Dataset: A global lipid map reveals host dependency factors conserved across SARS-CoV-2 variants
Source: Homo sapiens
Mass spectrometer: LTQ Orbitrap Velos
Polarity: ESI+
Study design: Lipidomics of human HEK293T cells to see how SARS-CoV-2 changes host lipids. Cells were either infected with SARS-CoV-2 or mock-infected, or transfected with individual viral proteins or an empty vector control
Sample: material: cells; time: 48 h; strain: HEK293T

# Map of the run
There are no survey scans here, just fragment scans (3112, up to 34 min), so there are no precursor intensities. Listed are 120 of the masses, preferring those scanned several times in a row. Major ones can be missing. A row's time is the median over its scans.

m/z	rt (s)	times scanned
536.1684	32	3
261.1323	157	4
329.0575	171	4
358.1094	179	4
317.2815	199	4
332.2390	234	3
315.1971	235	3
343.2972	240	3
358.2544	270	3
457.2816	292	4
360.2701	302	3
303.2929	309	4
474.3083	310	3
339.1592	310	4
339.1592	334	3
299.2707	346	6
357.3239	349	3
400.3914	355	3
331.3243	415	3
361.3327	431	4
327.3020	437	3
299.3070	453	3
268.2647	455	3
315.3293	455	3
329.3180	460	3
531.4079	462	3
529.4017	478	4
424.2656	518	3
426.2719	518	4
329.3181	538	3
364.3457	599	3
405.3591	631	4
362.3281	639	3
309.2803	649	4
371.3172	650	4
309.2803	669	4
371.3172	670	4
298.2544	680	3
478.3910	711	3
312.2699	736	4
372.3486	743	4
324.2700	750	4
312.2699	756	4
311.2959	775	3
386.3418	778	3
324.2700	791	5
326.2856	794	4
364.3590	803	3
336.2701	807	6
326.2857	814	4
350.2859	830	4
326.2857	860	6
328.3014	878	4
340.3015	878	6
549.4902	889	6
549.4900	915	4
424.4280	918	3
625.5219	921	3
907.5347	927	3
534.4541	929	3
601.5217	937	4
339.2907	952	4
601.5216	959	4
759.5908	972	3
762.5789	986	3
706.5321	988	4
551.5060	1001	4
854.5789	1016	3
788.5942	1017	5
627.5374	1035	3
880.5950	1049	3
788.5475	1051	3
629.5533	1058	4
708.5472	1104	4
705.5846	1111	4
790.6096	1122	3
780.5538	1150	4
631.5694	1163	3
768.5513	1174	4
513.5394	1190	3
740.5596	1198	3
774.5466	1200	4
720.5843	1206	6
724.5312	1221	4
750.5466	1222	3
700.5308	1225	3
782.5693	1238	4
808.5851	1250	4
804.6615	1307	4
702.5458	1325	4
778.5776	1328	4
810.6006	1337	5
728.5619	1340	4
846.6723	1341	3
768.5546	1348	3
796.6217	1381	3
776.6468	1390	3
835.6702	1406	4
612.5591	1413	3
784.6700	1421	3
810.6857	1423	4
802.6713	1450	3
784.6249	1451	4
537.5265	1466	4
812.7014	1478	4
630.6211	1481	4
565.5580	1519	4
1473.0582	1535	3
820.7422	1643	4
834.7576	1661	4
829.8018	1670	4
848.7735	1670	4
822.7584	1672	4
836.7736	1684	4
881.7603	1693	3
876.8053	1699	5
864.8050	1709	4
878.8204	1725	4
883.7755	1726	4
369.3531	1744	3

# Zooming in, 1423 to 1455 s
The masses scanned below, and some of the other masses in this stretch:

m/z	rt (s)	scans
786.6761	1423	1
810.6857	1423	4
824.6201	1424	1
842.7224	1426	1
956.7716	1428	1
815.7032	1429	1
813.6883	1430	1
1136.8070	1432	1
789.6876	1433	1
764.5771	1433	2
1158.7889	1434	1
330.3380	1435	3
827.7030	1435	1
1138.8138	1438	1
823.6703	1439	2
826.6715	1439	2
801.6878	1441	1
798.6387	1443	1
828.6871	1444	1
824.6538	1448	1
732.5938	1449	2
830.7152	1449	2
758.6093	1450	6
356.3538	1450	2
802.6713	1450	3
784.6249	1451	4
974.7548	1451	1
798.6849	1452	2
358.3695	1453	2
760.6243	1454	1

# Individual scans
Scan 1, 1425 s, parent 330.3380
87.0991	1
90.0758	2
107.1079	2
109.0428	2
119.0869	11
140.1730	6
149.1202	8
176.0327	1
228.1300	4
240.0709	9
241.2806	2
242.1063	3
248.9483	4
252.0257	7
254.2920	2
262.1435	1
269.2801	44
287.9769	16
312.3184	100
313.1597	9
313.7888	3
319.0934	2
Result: Ion formula probably C20H44NO2+. Some main peaks are unassigned, so the spectrum may be mixed.

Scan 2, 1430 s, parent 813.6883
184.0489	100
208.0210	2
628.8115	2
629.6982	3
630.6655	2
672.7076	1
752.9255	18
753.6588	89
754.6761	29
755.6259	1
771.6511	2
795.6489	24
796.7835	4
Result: Ion formula probably C47H94N2O6P+. This scan alone may not settle the call.

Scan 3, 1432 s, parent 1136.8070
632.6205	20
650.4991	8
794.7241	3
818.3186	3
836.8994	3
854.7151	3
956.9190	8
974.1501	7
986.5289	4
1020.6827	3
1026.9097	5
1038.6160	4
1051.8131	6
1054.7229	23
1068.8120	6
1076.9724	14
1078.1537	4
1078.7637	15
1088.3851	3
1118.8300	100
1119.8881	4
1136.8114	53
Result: Ion formula probably C60H114NO18+. This scan alone may not settle the call.

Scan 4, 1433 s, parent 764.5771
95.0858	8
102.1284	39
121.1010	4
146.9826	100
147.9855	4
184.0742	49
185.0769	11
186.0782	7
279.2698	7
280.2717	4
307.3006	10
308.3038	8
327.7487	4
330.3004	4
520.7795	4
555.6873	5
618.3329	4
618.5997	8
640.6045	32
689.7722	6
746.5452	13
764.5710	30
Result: Small ions: 102.1284 C6H16N+, 95.0858 C7H11+.

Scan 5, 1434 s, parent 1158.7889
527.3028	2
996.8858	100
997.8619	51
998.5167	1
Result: Ion formula probably C60H113NNaO18+. Another ion of the same compound would help confirm this.

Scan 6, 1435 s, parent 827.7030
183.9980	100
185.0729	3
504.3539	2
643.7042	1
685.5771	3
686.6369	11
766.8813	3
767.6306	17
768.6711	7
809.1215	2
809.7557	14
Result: Ion formula probably C48H96N2O6P+. This scan alone may not settle the call. Some main peaks are unassigned, so the spectrum may be mixed.

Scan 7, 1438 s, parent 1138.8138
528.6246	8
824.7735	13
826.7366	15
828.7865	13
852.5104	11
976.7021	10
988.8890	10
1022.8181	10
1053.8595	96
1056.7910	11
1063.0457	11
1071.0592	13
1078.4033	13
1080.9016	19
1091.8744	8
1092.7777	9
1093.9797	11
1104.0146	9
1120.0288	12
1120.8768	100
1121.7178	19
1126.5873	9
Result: Ion formula probably C60H114NO18+. The selected precursor is its M+2 isotope peak.

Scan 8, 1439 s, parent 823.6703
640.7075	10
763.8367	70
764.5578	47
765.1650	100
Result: Composition C46H93N2NaO6P+; not identified further. This scan alone may not settle the call. Some main peaks are unassigned, so the spectrum may be mixed.

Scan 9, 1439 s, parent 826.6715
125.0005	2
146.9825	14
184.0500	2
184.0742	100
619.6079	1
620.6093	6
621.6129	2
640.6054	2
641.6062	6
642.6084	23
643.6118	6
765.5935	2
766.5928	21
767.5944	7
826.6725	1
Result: C48H93NO7P+; most likely C48H92NO7P as [M+H]+. No structure assigned. Class: Glycerophospholipids.

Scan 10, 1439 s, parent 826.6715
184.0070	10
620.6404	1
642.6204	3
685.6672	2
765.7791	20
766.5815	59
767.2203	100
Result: Ion formula probably C48H93NO7P+. This scan alone may not settle the call. Some main peaks are unassigned, so the spectrum may be mixed.

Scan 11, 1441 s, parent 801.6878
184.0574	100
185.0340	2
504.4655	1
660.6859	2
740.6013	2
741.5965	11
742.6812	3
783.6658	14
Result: Ion formula probably C46H94N2O6P+. This scan alone may not settle the call. Some main peaks are unassigned, so the spectrum may be mixed.

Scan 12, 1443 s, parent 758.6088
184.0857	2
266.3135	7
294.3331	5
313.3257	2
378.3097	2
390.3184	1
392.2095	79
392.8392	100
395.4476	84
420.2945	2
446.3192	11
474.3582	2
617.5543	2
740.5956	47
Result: Ion formula probably C43H85NO7P+.

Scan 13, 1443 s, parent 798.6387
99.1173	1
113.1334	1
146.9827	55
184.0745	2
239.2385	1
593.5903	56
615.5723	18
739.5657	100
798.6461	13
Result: Likely the lipid PC O-36:0 (C44H90NO7P, [M+Na]+).

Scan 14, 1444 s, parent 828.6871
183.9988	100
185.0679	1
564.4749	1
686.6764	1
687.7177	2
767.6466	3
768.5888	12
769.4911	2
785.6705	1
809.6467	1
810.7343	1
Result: Ion formula probably C48H95NO7P+. This scan alone may not settle the call.

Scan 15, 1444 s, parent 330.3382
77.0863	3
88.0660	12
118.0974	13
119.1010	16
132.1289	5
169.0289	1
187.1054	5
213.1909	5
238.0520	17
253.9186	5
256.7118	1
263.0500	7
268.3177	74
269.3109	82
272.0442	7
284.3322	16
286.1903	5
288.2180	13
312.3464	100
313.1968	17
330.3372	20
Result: Ion formula probably C20H44NO2+. Some main peaks are unassigned, so the spectrum may be mixed.

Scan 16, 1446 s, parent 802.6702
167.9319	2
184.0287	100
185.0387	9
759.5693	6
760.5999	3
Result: Ion formula probably C46H93NO7P+. This scan alone may not settle the call.

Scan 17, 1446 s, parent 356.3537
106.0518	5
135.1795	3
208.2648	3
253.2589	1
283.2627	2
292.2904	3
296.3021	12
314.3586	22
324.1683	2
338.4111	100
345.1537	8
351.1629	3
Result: Composition C22H46NO2+; not identified further. Some main peaks are unassigned, so the spectrum may be mixed.

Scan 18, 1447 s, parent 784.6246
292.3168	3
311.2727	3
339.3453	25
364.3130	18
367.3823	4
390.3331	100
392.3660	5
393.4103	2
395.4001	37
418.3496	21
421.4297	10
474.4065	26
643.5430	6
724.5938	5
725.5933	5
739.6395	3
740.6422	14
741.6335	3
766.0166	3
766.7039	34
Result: Ion formula probably C45H87NO7P+.

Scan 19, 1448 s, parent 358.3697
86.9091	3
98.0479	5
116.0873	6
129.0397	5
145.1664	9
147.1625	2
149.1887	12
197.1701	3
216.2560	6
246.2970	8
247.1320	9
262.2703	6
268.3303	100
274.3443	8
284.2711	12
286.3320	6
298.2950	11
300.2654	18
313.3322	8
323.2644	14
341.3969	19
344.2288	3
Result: Ion formula probably C22H48NO2+.

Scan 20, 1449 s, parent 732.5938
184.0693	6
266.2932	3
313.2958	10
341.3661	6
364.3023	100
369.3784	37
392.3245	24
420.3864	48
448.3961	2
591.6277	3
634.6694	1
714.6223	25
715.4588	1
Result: Ion formula probably C41H83NO7P+. This scan alone may not settle the call.

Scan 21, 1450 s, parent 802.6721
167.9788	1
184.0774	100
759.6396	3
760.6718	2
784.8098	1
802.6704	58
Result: C46H93NO7P+; most likely C46H92NO7P as [M+H]+. No structure assigned.

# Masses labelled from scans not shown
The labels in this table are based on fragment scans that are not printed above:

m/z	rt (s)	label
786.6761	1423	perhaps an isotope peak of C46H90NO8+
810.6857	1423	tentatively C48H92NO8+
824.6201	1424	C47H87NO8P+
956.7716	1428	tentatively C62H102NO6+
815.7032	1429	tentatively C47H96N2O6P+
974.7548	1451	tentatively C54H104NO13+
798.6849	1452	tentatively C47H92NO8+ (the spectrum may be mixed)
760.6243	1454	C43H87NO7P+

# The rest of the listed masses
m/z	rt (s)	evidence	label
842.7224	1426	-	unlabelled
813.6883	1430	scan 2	tentatively C47H94N2O6P+
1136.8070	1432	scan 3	tentatively C60H114NO18+
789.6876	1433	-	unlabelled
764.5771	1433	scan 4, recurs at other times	unlabelled (perhaps background, or a peak's tail)
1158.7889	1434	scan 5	tentatively C60H113NNaO18+
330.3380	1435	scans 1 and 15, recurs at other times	tentatively C20H44NO2+ (the spectrum may be mixed) (perhaps background, or a peak's tail)
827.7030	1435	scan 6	tentatively C48H96N2O6P+ (the spectrum may be mixed)
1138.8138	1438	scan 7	perhaps an isotope peak of C60H114NO18+
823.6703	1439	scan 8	probably C46H93N2NaO6P+ (the spectrum may be mixed)
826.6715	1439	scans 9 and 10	probably C48H92NO7P [M+H]+
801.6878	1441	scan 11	tentatively C46H94N2O6P+ (the spectrum may be mixed)
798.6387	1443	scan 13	likely PC O-36:0, C44H90NO7P [M+Na]+
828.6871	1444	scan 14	tentatively C48H95NO7P+
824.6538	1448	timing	probably [M+Na]+ of the molecule that gives 802.6713 (C46H92NO7P)
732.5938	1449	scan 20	tentatively C41H83NO7P+
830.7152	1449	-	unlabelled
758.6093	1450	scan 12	tentatively C43H85NO7P+
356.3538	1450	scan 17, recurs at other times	probably C22H46NO2+ (the spectrum may be mixed) (perhaps background, or a peak's tail)
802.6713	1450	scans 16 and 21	probably C46H92NO7P [M+H]+
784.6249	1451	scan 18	tentatively C45H87NO7P+
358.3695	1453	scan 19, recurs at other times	tentatively C22H48NO2+ (perhaps background, or a peak's tail)

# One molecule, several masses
- At 1450 s, 2 masses probably come from one molecule, C46H92NO7P: 802.6713 [M+H]+ and 824.6538 [M+Na]+.